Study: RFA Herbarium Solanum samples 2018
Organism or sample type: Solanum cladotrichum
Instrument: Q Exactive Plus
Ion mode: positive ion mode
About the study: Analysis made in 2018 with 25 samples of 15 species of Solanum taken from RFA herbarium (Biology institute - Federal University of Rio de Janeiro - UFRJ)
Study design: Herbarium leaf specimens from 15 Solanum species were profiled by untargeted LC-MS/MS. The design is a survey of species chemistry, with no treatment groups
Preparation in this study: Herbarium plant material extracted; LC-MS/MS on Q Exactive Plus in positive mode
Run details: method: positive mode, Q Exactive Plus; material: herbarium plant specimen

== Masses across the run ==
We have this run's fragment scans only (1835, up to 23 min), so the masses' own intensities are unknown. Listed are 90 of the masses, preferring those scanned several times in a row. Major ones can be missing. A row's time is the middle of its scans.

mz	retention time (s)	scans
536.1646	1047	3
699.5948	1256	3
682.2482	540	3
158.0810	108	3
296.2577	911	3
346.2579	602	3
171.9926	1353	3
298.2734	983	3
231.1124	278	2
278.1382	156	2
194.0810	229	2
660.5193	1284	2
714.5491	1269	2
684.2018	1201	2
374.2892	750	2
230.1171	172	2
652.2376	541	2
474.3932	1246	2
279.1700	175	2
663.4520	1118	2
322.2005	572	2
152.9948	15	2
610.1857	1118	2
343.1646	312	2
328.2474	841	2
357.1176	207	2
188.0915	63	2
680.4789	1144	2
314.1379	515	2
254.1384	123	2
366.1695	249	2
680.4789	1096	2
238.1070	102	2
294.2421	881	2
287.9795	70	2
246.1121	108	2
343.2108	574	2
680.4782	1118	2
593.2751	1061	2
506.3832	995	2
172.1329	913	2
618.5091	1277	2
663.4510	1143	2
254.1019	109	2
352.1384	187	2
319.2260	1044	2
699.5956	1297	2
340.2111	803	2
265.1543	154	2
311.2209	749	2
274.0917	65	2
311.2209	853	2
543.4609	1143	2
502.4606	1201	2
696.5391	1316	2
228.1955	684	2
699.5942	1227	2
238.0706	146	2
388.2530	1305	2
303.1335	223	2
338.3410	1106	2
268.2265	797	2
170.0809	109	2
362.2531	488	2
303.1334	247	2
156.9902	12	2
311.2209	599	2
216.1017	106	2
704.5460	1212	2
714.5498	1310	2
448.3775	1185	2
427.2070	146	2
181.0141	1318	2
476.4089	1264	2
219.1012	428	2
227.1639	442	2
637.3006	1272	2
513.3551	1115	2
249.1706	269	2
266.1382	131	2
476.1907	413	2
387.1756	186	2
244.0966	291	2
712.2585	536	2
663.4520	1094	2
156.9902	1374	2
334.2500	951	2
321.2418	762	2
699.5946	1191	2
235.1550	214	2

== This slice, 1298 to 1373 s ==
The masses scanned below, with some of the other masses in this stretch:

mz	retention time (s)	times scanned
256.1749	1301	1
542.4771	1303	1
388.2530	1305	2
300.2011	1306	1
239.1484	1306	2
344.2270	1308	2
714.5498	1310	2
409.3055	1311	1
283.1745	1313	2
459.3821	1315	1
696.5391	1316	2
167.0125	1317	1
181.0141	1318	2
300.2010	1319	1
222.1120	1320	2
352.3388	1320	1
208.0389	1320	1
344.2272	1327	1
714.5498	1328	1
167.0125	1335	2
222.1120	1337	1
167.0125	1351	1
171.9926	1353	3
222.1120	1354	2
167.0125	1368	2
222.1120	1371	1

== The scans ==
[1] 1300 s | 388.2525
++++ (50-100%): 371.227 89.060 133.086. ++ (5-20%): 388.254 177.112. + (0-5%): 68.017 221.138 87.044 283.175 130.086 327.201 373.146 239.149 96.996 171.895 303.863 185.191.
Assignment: Octaethylene glycol, OCCOCCOCCOCCOCCOCCOCCOCCO; C16H34O9, [M+NH4]+. No standard was run.
Fragment ions:
- 89.060 = C4H9O2+ (piece *CCOCCO)
- 133.086 = C6H13O3+ (piece *CCOCCOCCO)
- 177.112 = C8H17O4+ (piece *CCOCCOCCOCCO)
- 371.227 = C16H35O9+ (loss of NH3)
- 388.254 = C16H38NO9+ (precursor)
Ranked candidates for C16H34O9 [M+NH4]+:
- Octaethylene glycol, OCCOCCOCCOCCOCCOCCOCCOCCO, p=0.92
- not listed, p=0.08

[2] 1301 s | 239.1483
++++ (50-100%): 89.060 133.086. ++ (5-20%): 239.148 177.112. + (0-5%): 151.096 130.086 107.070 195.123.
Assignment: Ion formula C10H23O6+; adduct and structure open. Class: Organooxygen compounds.
Fragment ions:
- 89.060 = C4H9O2+ (loss of C6H14O4)
- 133.086 = C6H13O3+ (loss of C4H10O3)
- 151.096 = C6H15O4+ (loss of C4H8O2)
- 177.112 = C8H17O4+ (loss of C2H6O2)
- 239.148 = C10H23O6+ (precursor)

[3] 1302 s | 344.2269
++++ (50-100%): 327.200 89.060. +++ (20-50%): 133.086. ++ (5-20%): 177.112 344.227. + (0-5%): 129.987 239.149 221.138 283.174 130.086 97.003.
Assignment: heptaethylene glycol, OCCOCCOCCOCCOCCOCCOCCO; C14H30O8, [M+NH4]+. No standard was run.
Fragment ions:
- 89.060 = C4H9O2+ (piece *CCOCCO)
- 133.086 = C6H13O3+ (piece *CCOCCOCCO)
- 177.112 = C8H17O4+ (piece *CCOCCOCCOCCO)
- 327.200 = C14H31O8+ (loss of NH3)
- 344.227 = C14H34NO8+ (precursor)
Ranked candidates for C14H30O8 [M+NH4]+:
- heptaethylene glycol, OCCOCCOCCOCCOCCOCCOCCO, p=0.94
- not listed, p=0.06

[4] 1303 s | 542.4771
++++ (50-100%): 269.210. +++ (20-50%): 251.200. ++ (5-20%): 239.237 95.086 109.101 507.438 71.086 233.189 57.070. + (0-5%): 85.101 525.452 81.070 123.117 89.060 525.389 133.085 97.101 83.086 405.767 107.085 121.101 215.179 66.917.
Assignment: C32H64NO5+; most likely C32H60O5 as [M+NH4]+. No structure assigned.
Fragment ions:
- 57.070 = C4H9+
- 71.086 = C5H11+
- 81.070 = C6H9+
- 85.101 = C6H13+
- 95.086 = C7H11+
- 109.101 = C8H13+
- 233.189 = C16H25O+
- 239.237 = C16H31O+
- 251.200 = C16H27O2+
- 269.210 = C16H29O3+
- 525.452 = C32H61O5+ (loss of NH3)

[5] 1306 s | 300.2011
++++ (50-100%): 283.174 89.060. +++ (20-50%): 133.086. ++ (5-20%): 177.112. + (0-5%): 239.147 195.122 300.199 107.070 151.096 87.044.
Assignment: Hexaethylene glycol, OCCOCCOCCOCCOCCOCCO; C12H26O7, [M+NH4]+. No standard was run.
Fragment ions:
- 89.060 = C4H9O2+ (piece *CCOCCO)
- 133.086 = C6H13O3+ (piece *CCOCCOCCO)
- 283.174 = C12H27O7+ (loss of NH3)
- 300.199 = C12H30NO7+ (precursor)
Ranked candidates for C12H26O7 [M+NH4]+:
- Hexaethylene glycol, OCCOCCOCCOCCOCCOCCO, p=0.94
- not listed, p=0.06

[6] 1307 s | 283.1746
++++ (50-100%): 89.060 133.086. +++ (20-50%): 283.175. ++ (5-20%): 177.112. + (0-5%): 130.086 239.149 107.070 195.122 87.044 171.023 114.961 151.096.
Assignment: [M+H]+ of Hexaethylene glycol (C12H26O7); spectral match. O(CCO)CCOCCOCCOCCOCCO.
Fragment ions:
- 87.044 = C4H7O2+
- 89.060 = C4H9O2+ (piece *CCOCCO)
- 133.086 = C6H13O3+ (piece *CCOCCOCCO)
- 151.096 = C6H15O4+ (piece *OCCOCCOCCO)
- 177.112 = C8H17O4+ (piece *CCOCCOCCOCCO)
- 195.122 = C8H19O5+ (piece *OCCOCCOCCOCCO)
- 239.149 = C10H23O6+ (loss of C2H4O)
- 283.175 = C12H27O7+ (precursor)

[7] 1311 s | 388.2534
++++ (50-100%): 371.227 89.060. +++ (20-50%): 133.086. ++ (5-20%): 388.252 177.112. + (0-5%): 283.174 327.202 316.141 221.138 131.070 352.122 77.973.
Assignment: Octaethylene glycol, OCCOCCOCCOCCOCCOCCOCCOCCO; C16H34O9, [M+NH4]+. No standard was run. Class: Organooxygen compounds.
Fragment ions:
- 89.060 = C4H9O2+ (piece *CCOCCO)
- 133.086 = C6H13O3+ (piece *CCOCCOCCO)
- 177.112 = C8H17O4+ (piece *CCOCCOCCOCCO)
- 371.227 = C16H35O9+ (loss of NH3)
- 388.252 = C16H38NO9+ (precursor)
Ranked candidates for C16H34O9 [M+NH4]+:
- Octaethylene glycol, OCCOCCOCCOCCOCCOCCOCCOCCO, p=0.92
- not listed, p=0.08

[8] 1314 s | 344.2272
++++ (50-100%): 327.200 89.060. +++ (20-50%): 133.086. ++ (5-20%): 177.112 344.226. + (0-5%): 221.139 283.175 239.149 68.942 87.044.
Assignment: heptaethylene glycol, OCCOCCOCCOCCOCCOCCOCCO; C14H30O8, [M+NH4]+. No standard was run.
Fragment ions:
- 89.060 = C4H9O2+ (piece *CCOCCO)
- 133.086 = C6H13O3+ (piece *CCOCCOCCO)
- 177.112 = C8H17O4+ (piece *CCOCCOCCOCCO)
- 327.200 = C14H31O8+ (loss of NH3)
- 344.226 = C14H34NO8+ (precursor)
Ranked candidates for C14H30O8 [M+NH4]+:
- heptaethylene glycol, OCCOCCOCCOCCOCCOCCOCCO, p=0.94
- not listed, p=0.06

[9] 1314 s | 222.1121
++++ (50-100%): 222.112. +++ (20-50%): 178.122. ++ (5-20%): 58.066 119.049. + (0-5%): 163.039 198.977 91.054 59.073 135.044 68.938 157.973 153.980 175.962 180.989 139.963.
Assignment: Ion formula C12H16NO3+; adduct and structure open.
Fragment ions:
- 58.066 = C3H8N+ (loss of C9H8O3)
- 91.054 = C7H7+ (loss of C5H9NO3)
- 119.049 = C8H7O+ (loss of C4H9NO2)
- 163.039 = C9H7O3+ (loss of C3H9N)
- 178.122 = C11H16NO+ (loss of CO2)
- 222.112 = C12H16NO3+ (precursor)
Ranked candidates for C12H16NO3 [M]+:
- C[N+](C)(C)CC(=O)c1ccc(C(=O)O)cc1 (in silico), p=0.09
- C[N+](C)(C)C(C(=O)O)C(=O)c1ccccc1 (in silico), p=0.07
- not listed, p=0.84

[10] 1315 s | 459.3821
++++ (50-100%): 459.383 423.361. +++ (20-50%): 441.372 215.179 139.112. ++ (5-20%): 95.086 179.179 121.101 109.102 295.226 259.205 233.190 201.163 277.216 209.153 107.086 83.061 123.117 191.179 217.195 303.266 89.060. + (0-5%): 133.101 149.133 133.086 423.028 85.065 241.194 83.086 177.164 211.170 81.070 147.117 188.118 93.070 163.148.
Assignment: Ion formula C30H51O3+; adduct and structure open.
Fragment ions:
- 81.070 = C6H9+
- 83.086 = C6H11+
- 85.065 = C5H9O+
- 93.070 = C7H9+
- 95.086 = C7H11+
- 107.086 = C8H11+
- 109.102 = C8H13+
- 121.101 = C9H13+
- 123.117 = C9H15+
- 133.101 = C10H13+
- 139.112 = C9H15O+
- 147.117 = C11H15+
- 149.133 = C11H17+
- 163.148 = C12H19+
- 177.164 = C13H21+
- 179.179 = C13H23+
- 191.179 = C14H23+
- 201.163 = C15H21+
- 209.153 = C13H21O2+
- 211.170 = C13H23O2+
- 215.179 = C16H23+
- 217.195 = C16H25+
- 233.190 = C16H25O+
- 259.205 = C18H27O+
- 277.216 = C18H29O2+ (loss of C12H22O)
- 295.226 = C18H31O3+ (loss of C12H20)
- 423.361 = C30H47O+ (loss of 2 H2O)
- 441.372 = C30H49O2+ (loss of H2O)
- 459.383 = C30H51O3+ (precursor)

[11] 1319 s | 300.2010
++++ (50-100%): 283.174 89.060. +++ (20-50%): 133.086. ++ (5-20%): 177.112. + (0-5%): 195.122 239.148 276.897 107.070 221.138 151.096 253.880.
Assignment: Hexaethylene glycol, OCCOCCOCCOCCOCCOCCO; C12H26O7, [M+NH4]+. No standard was run. Class: Organooxygen compounds.
Fragment ions:
- 89.060 = C4H9O2+ (piece *CCOCCO)
- 133.086 = C6H13O3+ (piece *CCOCCOCCO)
- 283.174 = C12H27O7+ (loss of NH3)
Ranked candidates for C12H26O7 [M+NH4]+:
- Hexaethylene glycol, OCCOCCOCCOCCOCCOCCO, p=0.94
- not listed, p=0.06

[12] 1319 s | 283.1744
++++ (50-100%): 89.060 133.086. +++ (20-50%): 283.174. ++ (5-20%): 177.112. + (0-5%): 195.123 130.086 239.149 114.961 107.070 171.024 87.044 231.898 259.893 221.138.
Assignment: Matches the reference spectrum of Hexaethylene glycol. Formula C12H26O7, ion [M+H]+, structure OCCOCCOCCOCCOCCOCCO.
Fragment ions:
- 87.044 = C4H7O2+
- 89.060 = C4H9O2+ (piece *CCOCCO)
- 133.086 = C6H13O3+ (piece *CCOCCOCCO)
- 177.112 = C8H17O4+ (piece *CCOCCOCCOCCO)
- 195.123 = C8H19O5+ (piece *OCCOCCOCCOCCO)
- 239.149 = C10H23O6+ (loss of C2H4O)
- 283.174 = C12H27O7+ (precursor)

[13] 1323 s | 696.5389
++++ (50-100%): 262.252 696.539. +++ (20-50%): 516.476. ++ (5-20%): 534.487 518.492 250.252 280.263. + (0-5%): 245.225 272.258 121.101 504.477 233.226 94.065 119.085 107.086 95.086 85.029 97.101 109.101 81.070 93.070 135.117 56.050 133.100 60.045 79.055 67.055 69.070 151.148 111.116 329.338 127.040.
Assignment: C40H74NO8+; most likely C40H73NO8 as [M+H]+. No structure assigned.
Fragment ions:
- 121.101 = C9H13+
- 245.225 = C18H29+
- 250.252 = C17H32N+
- 262.252 = C18H32N+
- 272.258 = C16H34NO2+
- 280.263 = C18H34NO+
- 516.476 = C34H62NO2+ (loss of C6H12O6)
- 518.492 = C34H64NO2+ (loss of C6H10O6)
- 534.487 = C34H64NO3+ (loss of C6H10O5)
- 696.539 = C40H74NO8+ (precursor)

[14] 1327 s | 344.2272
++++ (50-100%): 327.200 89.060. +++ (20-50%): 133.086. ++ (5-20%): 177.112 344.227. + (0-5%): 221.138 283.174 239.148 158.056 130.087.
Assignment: heptaethylene glycol, OCCOCCOCCOCCOCCOCCOCCO; C14H30O8, [M+NH4]+. No standard was run. Class: Organooxygen compounds.
Fragment ions:
- 89.060 = C4H9O2+ (piece *CCOCCO)
- 133.086 = C6H13O3+ (piece *CCOCCOCCO)
- 177.112 = C8H17O4+ (piece *CCOCCOCCOCCO)
- 327.200 = C14H31O8+ (loss of NH3)
- 344.227 = C14H34NO8+ (precursor)
Ranked candidates for C14H30O8 [M+NH4]+:
- heptaethylene glycol, OCCOCCOCCOCCOCCOCCOCCO, p=0.94
- not listed, p=0.06

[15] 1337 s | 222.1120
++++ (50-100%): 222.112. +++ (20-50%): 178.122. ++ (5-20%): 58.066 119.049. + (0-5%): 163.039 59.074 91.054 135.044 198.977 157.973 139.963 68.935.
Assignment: Ion formula C12H16NO3+; adduct and structure open.
Fragment ions:
- 58.066 = C3H8N+ (loss of C9H8O3)
- 91.054 = C7H7+ (loss of C5H9NO3)
- 119.049 = C8H7O+ (loss of C4H9NO2)
- 135.044 = C8H7O2+ (loss of C4H9NO)
- 163.039 = C9H7O3+ (loss of C3H9N)
- 178.122 = C11H16NO+ (loss of CO2)
- 222.112 = C12H16NO3+ (precursor)
Ranked candidates for C12H16NO3 [M]+:
- C[N+](C)(C)CC(=O)c1ccc(C(=O)O)cc1 (in silico), p=0.09
- C[N+](C)(C)C(C(=O)O)C(=O)c1ccccc1 (in silico), p=0.07
- not listed, p=0.84

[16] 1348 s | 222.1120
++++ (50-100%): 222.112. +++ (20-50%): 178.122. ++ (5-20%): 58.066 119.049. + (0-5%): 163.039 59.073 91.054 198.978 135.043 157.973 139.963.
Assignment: Ion formula C12H16NO3+; adduct and structure open.
Fragment ions:
- 58.066 = C3H8N+ (loss of C9H8O3)
- 119.049 = C8H7O+ (loss of C4H9NO2)
- 163.039 = C9H7O3+ (loss of C3H9N)
- 178.122 = C11H16NO+ (loss of CO2)
- 222.112 = C12H16NO3+ (precursor)
Ranked candidates for C12H16NO3 [M]+:
- C[N+](C)(C)CC(=O)c1ccc(C(=O)O)cc1 (in silico), p=0.09
- C[N+](C)(C)C(C(=O)O)C(=O)c1ccccc1 (in silico), p=0.07
- not listed, p=0.84

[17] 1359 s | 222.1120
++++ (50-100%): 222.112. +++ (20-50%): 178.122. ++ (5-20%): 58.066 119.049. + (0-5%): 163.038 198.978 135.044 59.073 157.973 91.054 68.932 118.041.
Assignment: Ion formula C12H16NO3+; adduct and structure open.
Fragment ions:
- 58.066 = C3H8N+ (loss of C9H8O3)
- 119.049 = C8H7O+ (loss of C4H9NO2)
- 135.044 = C8H7O2+ (loss of C4H9NO)
- 163.038 = C9H7O3+ (loss of C3H9N)
- 178.122 = C11H16NO+ (loss of CO2)
- 222.112 = C12H16NO3+ (precursor)
Ranked candidates for C12H16NO3 [M]+:
- C[N+](C)(C)CC(=O)c1ccc(C(=O)O)cc1 (in silico), p=0.09
- C[N+](C)(C)C(C(=O)O)C(=O)c1ccccc1 (in silico), p=0.07
- not listed, p=0.84

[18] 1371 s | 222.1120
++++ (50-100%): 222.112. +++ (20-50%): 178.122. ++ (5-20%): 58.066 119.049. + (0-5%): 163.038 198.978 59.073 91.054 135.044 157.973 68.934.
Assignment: Ion formula C12H16NO3+; adduct and structure open.
Fragment ions:
- 58.066 = C3H8N+ (loss of C9H8O3)
- 91.054 = C7H7+ (loss of C5H9NO3)
- 119.049 = C8H7O+ (loss of C4H9NO2)
- 163.038 = C9H7O3+ (loss of C3H9N)
- 178.122 = C11H16NO+ (loss of CO2)
- 222.112 = C12H16NO3+ (precursor)
Ranked candidates for C12H16NO3 [M]+:
- C[N+](C)(C)CC(=O)c1ccc(C(=O)O)cc1 (in silico), p=0.09
- C[N+](C)(C)C(C(=O)O)C(=O)c1ccccc1 (in silico), p=0.07
- not listed, p=0.84

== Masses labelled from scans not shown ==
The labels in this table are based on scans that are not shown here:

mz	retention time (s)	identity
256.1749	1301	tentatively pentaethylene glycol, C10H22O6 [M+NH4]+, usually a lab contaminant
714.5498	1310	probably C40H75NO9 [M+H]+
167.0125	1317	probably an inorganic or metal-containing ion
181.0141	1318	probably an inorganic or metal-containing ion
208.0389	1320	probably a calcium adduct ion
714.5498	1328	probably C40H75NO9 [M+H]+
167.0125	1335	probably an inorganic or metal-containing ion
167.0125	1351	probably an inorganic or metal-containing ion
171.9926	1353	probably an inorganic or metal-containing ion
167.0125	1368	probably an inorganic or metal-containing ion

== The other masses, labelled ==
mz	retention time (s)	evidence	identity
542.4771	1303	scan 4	probably C32H60O5 [M+NH4]+
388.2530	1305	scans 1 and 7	Octaethylene glycol, C16H34O9 [M+NH4]+, usually a lab contaminant
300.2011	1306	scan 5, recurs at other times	Hexaethylene glycol, C12H26O7 [M+NH4]+, usually a lab contaminant (perhaps background, or a peak's tail)
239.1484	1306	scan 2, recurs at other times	C10H23O6+ (perhaps background, or a peak's tail)
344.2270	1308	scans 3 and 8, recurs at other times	heptaethylene glycol, C14H30O8 [M+NH4]+, usually a lab contaminant (perhaps background, or a peak's tail)
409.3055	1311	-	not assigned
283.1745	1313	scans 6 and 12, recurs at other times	putatively Hexaethylene glycol, C12H26O7 [M+H]+, usually a lab contaminant (perhaps background, or a peak's tail)
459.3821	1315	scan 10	C30H51O3+
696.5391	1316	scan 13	probably C40H73NO8 [M+H]+
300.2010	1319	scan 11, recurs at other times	Hexaethylene glycol, C12H26O7 [M+NH4]+, usually a lab contaminant (perhaps background, or a peak's tail)
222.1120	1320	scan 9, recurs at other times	C12H16NO3+ (perhaps background, or a peak's tail)
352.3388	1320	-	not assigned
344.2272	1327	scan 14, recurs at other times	heptaethylene glycol, C14H30O8 [M+NH4]+, usually a lab contaminant (perhaps background, or a peak's tail)
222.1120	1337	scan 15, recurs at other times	C12H16NO3+ (perhaps background, or a peak's tail)
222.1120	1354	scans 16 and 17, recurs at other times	C12H16NO3+ (perhaps background, or a peak's tail)
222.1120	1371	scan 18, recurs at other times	C12H16NO3+ (perhaps background, or a peak's tail)